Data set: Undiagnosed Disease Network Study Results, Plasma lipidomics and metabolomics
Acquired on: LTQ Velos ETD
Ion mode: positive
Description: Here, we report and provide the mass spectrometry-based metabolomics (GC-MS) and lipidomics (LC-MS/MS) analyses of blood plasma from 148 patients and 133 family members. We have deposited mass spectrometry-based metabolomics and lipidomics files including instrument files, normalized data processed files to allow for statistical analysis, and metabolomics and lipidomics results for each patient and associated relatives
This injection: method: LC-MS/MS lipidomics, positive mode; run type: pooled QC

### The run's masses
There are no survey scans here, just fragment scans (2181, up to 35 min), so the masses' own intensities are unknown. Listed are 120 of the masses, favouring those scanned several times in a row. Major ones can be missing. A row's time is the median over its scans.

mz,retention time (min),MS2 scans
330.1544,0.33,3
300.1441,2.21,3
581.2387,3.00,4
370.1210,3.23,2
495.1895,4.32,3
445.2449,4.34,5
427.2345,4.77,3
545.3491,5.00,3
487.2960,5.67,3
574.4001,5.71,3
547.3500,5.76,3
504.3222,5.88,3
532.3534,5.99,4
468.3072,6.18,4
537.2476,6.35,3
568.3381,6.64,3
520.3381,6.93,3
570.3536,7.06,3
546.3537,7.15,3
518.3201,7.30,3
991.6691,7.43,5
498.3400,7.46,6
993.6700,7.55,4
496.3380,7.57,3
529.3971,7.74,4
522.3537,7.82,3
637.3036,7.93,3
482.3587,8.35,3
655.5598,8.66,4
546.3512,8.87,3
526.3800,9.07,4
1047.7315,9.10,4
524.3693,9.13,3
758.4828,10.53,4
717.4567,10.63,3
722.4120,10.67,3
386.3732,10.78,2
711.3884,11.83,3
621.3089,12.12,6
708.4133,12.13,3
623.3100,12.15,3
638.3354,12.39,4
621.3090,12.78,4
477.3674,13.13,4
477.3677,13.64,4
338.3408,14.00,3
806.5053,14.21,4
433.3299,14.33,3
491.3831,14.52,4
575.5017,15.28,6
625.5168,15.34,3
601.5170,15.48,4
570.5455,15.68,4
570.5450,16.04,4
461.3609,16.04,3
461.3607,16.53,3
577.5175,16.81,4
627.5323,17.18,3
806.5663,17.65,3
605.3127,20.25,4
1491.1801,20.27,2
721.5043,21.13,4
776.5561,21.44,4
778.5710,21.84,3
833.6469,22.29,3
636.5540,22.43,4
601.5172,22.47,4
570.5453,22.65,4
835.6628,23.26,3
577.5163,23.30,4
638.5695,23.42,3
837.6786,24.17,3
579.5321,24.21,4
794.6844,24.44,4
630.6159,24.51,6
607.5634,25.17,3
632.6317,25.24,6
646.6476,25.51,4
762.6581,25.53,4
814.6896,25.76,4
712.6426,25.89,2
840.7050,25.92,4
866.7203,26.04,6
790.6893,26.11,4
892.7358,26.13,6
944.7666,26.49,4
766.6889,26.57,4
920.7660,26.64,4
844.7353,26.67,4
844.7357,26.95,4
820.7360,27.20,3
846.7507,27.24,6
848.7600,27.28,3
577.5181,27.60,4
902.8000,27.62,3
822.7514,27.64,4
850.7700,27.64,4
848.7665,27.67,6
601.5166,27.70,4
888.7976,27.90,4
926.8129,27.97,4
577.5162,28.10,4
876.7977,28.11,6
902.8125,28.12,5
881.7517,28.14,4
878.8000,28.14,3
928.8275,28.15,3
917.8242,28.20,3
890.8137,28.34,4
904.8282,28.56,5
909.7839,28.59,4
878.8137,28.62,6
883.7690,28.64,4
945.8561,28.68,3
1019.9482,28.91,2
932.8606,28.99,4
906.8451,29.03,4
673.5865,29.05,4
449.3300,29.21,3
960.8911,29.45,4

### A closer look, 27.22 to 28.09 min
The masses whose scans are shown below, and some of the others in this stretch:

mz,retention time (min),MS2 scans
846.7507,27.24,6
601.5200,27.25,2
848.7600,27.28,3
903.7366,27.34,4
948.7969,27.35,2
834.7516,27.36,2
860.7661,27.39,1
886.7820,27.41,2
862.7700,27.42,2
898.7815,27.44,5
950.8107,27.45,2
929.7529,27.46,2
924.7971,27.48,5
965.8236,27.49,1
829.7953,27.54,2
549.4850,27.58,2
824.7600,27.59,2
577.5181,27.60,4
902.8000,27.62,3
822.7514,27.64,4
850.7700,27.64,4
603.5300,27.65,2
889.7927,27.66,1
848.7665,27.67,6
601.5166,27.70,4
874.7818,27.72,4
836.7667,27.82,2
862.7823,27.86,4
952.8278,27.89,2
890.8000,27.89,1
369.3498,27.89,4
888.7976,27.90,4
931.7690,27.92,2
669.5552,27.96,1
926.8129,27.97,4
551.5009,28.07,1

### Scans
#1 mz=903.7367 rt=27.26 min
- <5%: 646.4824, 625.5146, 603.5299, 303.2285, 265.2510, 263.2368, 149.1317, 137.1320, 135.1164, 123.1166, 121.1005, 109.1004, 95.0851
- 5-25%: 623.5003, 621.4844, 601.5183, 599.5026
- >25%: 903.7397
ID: Likely formula C57H100O6 ([M+Na]+, ion C57H100NaO6+). Class: Glycerolipids.
Fragment ions: 95.0851 C7H11+ | 109.1004 C8H13+ | 121.1005 C9H13+ | 123.1166 C9H15+ | 135.1164 C10H15+ | 263.2368 C18H31O+ | 265.2510 C18H33O+ | 303.2285 C18H32NaO2+ | 599.5026 C39H67O4+ | 601.5183 C39H69O4+ | 603.5299 C37H72NaO4+ | 625.5146 C39H70NaO4+ | 903.7397 C57H100NaO6+ precursor

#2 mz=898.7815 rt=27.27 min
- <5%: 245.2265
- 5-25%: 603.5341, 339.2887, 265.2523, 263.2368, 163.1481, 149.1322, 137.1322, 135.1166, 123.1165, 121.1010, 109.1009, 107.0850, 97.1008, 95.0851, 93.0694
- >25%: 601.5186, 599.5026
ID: Lipid: TG 54:5 (C57H100O6, [M+NH4]+).
Fragment ions: 93.0694 C7H9+ | 95.0851 C7H11+ | 97.1008 C7H13+ | 107.0850 C8H11+ | 109.1009 C8H13+ | 121.1010 C9H13+ | 123.1165 C9H15+ | 135.1166 C10H15+ | 137.1322 C10H17+ | 149.1322 C11H17+ | 163.1481 C12H19+ | 245.2265 C18H29+ | 263.2368 C18H31O+ | 265.2523 C18H33O+ | 339.2887 C21H39O3+ | 599.5026 C39H67O4+ | 601.5186 C39H69O4+ | 603.5341 C39H71O4+

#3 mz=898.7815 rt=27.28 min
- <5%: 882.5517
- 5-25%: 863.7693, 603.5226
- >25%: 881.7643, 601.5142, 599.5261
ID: Best ion formula, uncertain: C57H104NO6+.

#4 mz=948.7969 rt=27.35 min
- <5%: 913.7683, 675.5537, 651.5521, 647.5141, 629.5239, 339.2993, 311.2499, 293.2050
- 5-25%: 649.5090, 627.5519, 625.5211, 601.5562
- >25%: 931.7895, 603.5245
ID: Best ion formula, uncertain: C61H106NO6+. This scan alone may not settle the call.

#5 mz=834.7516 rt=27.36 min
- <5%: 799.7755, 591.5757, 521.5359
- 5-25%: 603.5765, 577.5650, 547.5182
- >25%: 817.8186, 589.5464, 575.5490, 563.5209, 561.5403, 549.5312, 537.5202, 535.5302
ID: Best ion formula, uncertain: C52H100NO6+. This scan alone may not settle the call.

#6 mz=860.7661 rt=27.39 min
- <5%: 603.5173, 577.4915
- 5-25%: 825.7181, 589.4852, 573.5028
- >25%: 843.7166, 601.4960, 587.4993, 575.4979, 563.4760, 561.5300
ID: Lipid: TG 51:3 (C54H98O6, [M+NH4]+).

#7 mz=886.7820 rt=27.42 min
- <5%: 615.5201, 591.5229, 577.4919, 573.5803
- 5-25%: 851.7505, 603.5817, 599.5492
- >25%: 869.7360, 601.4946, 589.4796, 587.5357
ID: The ion is C56H104NO6+. Some main peaks are unassigned, so the spectrum may be mixed.

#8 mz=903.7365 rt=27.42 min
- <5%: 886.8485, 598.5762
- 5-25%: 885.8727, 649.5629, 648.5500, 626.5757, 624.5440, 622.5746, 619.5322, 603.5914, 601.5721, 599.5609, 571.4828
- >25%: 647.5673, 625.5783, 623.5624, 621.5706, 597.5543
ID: Best ion formula, uncertain: C57H100NaO6+. This scan alone may not settle the call.

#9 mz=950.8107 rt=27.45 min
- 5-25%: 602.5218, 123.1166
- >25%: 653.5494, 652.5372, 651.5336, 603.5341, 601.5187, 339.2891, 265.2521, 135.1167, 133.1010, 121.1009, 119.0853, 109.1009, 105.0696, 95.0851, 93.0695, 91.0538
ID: Level 3: TG 58:7 | C61H104O6 | [M+NH4]+.
Fragment ions: 91.0538 C7H7+ | 93.0695 C7H9+ | 95.0851 C7H11+ | 105.0696 C8H9+ | 109.1009 C8H13+ | 119.0853 C9H11+ | 121.1009 C9H13+ | 123.1166 C9H15+ | 133.1010 C10H13+ | 135.1167 C10H15+ | 265.2521 C18H33O+ | 339.2891 C21H39O3+ | 601.5187 C39H69O4+ | 603.5341 C39H71O4+ | 651.5336 C43H71O4+ | 653.5494 C43H73O4+

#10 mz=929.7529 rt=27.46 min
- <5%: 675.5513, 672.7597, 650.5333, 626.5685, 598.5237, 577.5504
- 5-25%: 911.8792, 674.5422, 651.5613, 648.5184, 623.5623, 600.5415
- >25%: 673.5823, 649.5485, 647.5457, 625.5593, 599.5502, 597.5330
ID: The ion is C59H102NaO6+. This scan alone may not settle the call.

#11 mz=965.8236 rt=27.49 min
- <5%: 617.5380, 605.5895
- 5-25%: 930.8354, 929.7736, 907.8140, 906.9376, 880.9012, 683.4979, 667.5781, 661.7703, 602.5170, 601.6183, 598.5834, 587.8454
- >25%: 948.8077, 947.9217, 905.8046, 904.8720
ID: Best ion formula, uncertain: C61H109N2O6+. Another ion of the same compound would help confirm this.

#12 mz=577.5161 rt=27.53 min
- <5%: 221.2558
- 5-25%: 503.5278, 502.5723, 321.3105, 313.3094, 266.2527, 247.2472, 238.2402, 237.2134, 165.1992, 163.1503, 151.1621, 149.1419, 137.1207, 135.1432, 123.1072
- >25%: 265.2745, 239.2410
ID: The ion is C37H69O4+. This scan alone may not settle the call.

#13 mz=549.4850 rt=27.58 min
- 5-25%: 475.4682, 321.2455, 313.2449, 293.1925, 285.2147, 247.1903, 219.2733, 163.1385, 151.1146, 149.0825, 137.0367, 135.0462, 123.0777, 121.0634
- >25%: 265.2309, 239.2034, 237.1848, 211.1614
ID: The ion is C35H65O4+. This scan alone may not settle the call.

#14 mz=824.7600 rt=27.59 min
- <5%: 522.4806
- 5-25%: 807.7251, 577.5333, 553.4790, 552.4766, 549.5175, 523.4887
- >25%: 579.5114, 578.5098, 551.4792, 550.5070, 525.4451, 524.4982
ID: Best ion formula, uncertain: C51H100NO6+. The selected precursor is its M+2 isotope peak.

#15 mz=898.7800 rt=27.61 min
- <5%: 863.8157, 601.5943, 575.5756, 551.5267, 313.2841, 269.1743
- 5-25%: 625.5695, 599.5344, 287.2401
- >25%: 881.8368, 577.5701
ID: Best ion formula, uncertain: C57H104NO6+. This scan alone may not settle the call.
Fragment ions: 575.5756 C39H75O2+ | 577.5701 C42H73+

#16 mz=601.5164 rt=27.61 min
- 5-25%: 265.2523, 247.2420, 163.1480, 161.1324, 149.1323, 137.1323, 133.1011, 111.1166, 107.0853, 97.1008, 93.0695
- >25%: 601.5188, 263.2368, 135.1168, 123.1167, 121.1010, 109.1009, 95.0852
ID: Best ion formula, uncertain: C39H69O4+.
Fragment ions: 93.0695 C7H9+ | 95.0852 C7H11+ | 97.1008 C7H13+ | 107.0853 C8H11+ | 109.1009 C8H13+ | 111.1166 C8H15+ | 121.1010 C9H13+ | 123.1167 C9H15+ | 133.1011 C10H13+ | 135.1168 C10H15+ | 137.1323 C10H17+ | 149.1323 C11H17+ | 161.1324 C12H17+ | 163.1480 C12H19+ | 247.2420 C18H31+ | 263.2368 C18H31O+ | 265.2523 C18H33O+ | 601.5188 C39H69O4+ precursor

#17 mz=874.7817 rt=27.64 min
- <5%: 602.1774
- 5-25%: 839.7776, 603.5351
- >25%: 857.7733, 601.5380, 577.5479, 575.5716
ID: Best ion formula, uncertain: C55H104NO6+. This scan alone may not settle the call.

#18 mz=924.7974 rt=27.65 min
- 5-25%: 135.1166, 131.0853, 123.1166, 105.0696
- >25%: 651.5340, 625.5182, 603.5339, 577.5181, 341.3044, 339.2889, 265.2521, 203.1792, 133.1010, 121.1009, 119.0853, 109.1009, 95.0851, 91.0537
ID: [M+NH4]+ of TG 56:6, C59H102O6 (rule-based lipid annotation).
Fragment ions: 91.0537 C7H7+ | 95.0851 C7H11+ | 105.0696 C8H9+ | 109.1009 C8H13+ | 119.0853 C9H11+ | 121.1009 C9H13+ | 123.1166 C9H15+ | 131.0853 C10H11+ | 133.1010 C10H13+ | 135.1166 C10H15+ | 203.1792 C15H23+ | 265.2521 C18H33O+ | 339.2889 C21H39O3+ | 341.3044 C21H41O3+ | 577.5181 C37H69O4+ | 603.5339 C39H71O4+ | 625.5182 C41H69O4+ | 651.5340 C43H71O4+

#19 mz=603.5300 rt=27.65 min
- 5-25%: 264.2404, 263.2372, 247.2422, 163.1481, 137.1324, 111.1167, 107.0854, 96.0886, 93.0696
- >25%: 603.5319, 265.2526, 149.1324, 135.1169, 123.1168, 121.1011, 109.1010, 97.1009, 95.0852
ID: The ion is C39H71O4+. Class: Glycerolipids.
Fragment ions: 93.0696 C7H9+ | 95.0852 C7H11+ | 97.1009 C7H13+ | 107.0854 C8H11+ | 109.1010 C8H13+ | 111.1167 C8H15+ | 121.1011 C9H13+ | 123.1168 C9H15+ | 135.1169 C10H15+ | 137.1324 C10H17+ | 149.1324 C11H17+ | 163.1481 C12H19+ | 247.2422 C18H31+ | 263.2372 C18H31O+ | 265.2526 C18H33O+ | 603.5319 C39H71O4+ precursor

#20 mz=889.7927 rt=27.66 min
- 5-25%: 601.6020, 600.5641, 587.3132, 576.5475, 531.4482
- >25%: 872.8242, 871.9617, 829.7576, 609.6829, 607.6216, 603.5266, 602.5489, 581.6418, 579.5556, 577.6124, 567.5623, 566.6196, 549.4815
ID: Best ion formula, uncertain: C55H105N2O6+. Another ion of the same compound would help confirm this.

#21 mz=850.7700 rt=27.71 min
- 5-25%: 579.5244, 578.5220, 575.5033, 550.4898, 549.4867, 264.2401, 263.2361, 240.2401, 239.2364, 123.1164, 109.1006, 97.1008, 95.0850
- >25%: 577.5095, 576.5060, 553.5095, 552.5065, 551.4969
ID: By mass alone: 123.1164 C9H15+, 109.1006 C8H13+, 97.1008 C7H13+, 95.0850 C7H11+. No confident formula. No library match.

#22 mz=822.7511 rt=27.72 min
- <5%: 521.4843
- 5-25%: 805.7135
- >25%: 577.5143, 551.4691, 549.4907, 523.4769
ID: The ion is C51H100NO6+. This scan alone may not settle the call.

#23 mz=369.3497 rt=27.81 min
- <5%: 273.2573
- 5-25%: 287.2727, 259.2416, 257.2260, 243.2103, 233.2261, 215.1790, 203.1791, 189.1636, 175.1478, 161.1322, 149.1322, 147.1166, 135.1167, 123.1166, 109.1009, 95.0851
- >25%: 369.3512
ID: The ion is C27H45+. Class: Steroids and steroid derivatives.
Fragment ions: 95.0851 C7H11+ | 109.1009 C8H13+ | 123.1166 C9H15+ | 135.1167 C10H15+ | 147.1166 C11H15+ | 149.1322 C11H17+ | 161.1322 C12H17+ | 175.1478 C13H19+ | 189.1636 C14H21+ | 203.1791 C15H23+ | 215.1790 C16H23+ | 233.2261 C17H29+ | 243.2103 C18H27+ | 257.2260 C19H29+ | 259.2416 C19H31+ | 273.2573 C20H33+ (loss of C7H12) | 287.2727 C21H35+ (loss of C6H10) | 369.3512 C27H45+ precursor

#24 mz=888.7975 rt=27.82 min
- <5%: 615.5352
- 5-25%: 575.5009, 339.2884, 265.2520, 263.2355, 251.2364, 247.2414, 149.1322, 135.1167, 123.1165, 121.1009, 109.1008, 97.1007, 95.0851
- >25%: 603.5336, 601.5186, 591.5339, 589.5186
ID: triacylglycerol; TG 53:3; C56H102O6; [M+NH4]+.
Fragment ions: 95.0851 C7H11+ | 97.1007 C7H13+ | 109.1008 C8H13+ | 121.1009 C9H13+ | 123.1165 C9H15+ | 135.1167 C10H15+ | 149.1322 C11H17+ | 247.2414 C18H31+ | 251.2364 C17H31O+ | 263.2355 C18H31O+ | 265.2520 C18H33O+ | 339.2884 C21H39O3+ | 575.5009 C37H67O4+ | 589.5186 C38H69O4+ | 591.5339 C38H71O4+ | 601.5186 C39H69O4+ | 603.5336 C39H71O4+ | 615.5352 C40H71O4+

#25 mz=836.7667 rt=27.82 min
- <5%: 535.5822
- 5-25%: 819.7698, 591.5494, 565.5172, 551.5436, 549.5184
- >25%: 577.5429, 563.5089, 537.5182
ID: Best ion formula, uncertain: C52H102NO6+. This scan alone may not settle the call.

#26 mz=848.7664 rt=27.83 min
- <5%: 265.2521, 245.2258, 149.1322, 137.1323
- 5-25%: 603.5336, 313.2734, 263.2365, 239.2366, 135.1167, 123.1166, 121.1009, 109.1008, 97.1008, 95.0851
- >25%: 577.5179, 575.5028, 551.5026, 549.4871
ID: triacylglycerol; TG 50:2; C53H98O6; [M+NH4]+.
Fragment ions: 95.0851 C7H11+ | 97.1008 C7H13+ | 109.1008 C8H13+ | 121.1009 C9H13+ | 123.1166 C9H15+ | 135.1167 C10H15+ | 137.1323 C10H17+ | 239.2366 C16H31O+ | 245.2258 C18H29+ | 263.2365 C18H31O+ | 265.2521 C18H33O+ | 313.2734 C19H37O3+ | 549.4871 C35H65O4+ | 551.5026 C35H67O4+ | 575.5028 C37H67O4+ | 577.5179 C37H69O4+ | 603.5336 C39H71O4+

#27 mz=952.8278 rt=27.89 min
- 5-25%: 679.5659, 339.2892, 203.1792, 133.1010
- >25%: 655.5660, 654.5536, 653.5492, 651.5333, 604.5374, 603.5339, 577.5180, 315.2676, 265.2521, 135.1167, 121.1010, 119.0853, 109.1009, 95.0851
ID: triacylglycerol; TG 58:6; C61H106O6; [M+NH4]+.
Fragment ions: 95.0851 C7H11+ | 109.1009 C8H13+ | 119.0853 C9H11+ | 121.1010 C9H13+ | 133.1010 C10H13+ | 135.1167 C10H15+ | 203.1792 C15H23+ | 265.2521 C18H33O+ | 315.2676 C22H35O+ | 339.2892 C21H39O3+ | 577.5180 C37H69O4+ | 603.5339 C39H71O4+ | 651.5333 C43H71O4+ | 653.5492 C43H73O4+ | 655.5660 C43H75O4+ | 679.5659 C45H75O4+

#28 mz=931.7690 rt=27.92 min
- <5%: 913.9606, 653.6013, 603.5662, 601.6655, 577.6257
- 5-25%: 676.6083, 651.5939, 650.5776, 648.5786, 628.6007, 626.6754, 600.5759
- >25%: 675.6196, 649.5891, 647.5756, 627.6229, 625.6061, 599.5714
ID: Likely formula C59H104O6 ([M+Na]+, ion C59H104NaO6+). Class: Glycerolipids. This scan alone may not settle the call.
Fragment ions: 599.5714 C39H76NaO2+ | 601.6655 C43H85+ | 647.5756 C45H75O2+

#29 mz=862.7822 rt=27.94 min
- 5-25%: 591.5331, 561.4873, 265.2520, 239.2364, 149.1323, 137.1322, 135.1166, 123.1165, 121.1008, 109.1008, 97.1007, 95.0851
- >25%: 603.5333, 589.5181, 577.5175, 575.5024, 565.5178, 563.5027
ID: Lipid: TG 51:2 (C54H100O6, [M+NH4]+).
Fragment ions: 95.0851 C7H11+ | 97.1007 C7H13+ | 109.1008 C8H13+ | 121.1008 C9H13+ | 123.1165 C9H15+ | 135.1166 C10H15+ | 137.1322 C10H17+ | 149.1323 C11H17+ | 239.2364 C16H31O+ | 265.2520 C18H33O+ | 561.4873 C36H65O4+ | 563.5027 C36H67O4+ | 565.5178 C36H69O4+ | 575.5024 C37H67O4+ | 577.5175 C37H69O4+ | 589.5181 C38H69O4+ | 591.5331 C38H71O4+ | 603.5333 C39H71O4+

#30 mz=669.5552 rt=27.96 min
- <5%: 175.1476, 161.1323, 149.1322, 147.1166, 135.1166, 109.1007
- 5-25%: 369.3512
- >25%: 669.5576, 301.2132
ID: Tentatively the lipid CE 18:3 (C45H74O2, [M+Na]+).
Fragment ions: 147.1166 C11H15+ | 161.1323 C12H17+ | 301.2132 C18H30NaO2+ | 369.3512 C27H45+ | 669.5576 C45H74NaO2+ precursor

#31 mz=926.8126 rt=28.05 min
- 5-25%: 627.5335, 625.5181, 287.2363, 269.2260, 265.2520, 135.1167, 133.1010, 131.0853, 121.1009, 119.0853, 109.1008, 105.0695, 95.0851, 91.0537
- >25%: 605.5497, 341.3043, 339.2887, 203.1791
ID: Elutes with scan 28, and together they fit one molecule, C59H104O6, as [M+Na]+ there and [M+NH4]+ here. [M+NH4]+ of TG 56:5, C59H104O6 (rule-based lipid annotation).
Fragment ions: 91.0537 C7H7+ | 95.0851 C7H11+ | 105.0695 C8H9+ | 109.1008 C8H13+ | 119.0853 C9H11+ | 121.1009 C9H13+ | 131.0853 C10H11+ | 133.1010 C10H13+ | 135.1167 C10H15+ | 203.1791 C15H23+ | 265.2520 C18H33O+ | 269.2260 C20H29+ | 287.2363 C20H31O+ | 339.2887 C21H39O3+ | 341.3043 C21H41O3+ | 605.5497 C39H73O4+ | 625.5181 C41H69O4+ | 627.5335 C41H71O4+

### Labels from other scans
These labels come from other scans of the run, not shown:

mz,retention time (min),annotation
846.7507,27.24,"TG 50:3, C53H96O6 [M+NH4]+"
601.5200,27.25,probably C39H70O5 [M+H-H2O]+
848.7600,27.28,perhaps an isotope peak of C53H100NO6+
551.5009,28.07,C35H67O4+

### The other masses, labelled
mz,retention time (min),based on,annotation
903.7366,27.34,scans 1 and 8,probably C57H100O6 [M+Na]+
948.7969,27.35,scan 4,tentatively C61H106NO6+
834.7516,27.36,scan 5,tentatively C52H100NO6+
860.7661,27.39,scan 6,"TG 51:3, C54H98O6 [M+NH4]+"
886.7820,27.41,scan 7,probably C56H104NO6+ (the spectrum may be mixed)
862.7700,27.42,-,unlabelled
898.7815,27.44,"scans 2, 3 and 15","TG 54:5, C57H100O6 [M+NH4]+"
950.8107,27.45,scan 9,"TG 58:7, C61H104O6 [M+NH4]+"
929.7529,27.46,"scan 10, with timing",probably [M+Na]+ of the molecule that gives 924.7971 (TG 56:6)
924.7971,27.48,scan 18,"TG 56:6, C59H102O6 [M+NH4]+"
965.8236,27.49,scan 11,tentatively C61H109N2O6+
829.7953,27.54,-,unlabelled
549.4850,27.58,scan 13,probably C35H65O4+
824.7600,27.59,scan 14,perhaps an isotope peak of C51H100NO6+
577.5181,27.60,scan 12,probably C37H69O4+
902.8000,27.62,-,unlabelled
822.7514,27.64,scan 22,probably C51H100NO6+
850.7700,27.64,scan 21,unlabelled
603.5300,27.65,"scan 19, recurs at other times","C39H71O4+ (perhaps background, or a peak's tail)"
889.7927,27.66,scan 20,tentatively C55H105N2O6+
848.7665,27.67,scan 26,"TG 50:2, C53H98O6 [M+NH4]+"
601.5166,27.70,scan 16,tentatively C39H69O4+
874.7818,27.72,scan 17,tentatively C55H104NO6+
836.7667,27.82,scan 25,tentatively C52H102NO6+
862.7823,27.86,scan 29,"TG 51:2, C54H100O6 [M+NH4]+"
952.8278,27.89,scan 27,"TG 58:6, C61H106O6 [M+NH4]+"
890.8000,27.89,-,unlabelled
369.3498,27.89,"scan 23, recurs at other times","C27H45+ (perhaps background, or a peak's tail)"
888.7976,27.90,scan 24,"TG 53:3, C56H102O6 [M+NH4]+"
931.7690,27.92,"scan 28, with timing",probably [M+Na]+ of the molecule that gives 926.8129 (TG 56:5)
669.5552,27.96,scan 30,"tentatively CE 18:3, C45H74O2 [M+Na]+"
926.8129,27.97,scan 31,"TG 56:5, C59H104O6 [M+NH4]+"

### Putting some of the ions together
- At 27.48 min, 2 masses probably come from one molecule, TG 56:6 (C59H102O6): 924.7971 [M+NH4]+ and 929.7529 [M+Na]+.
- At 27.97 min, 2 masses probably come from one molecule, TG 56:5 (C59H104O6): 926.8129 [M+NH4]+ and 931.7690 [M+Na]+.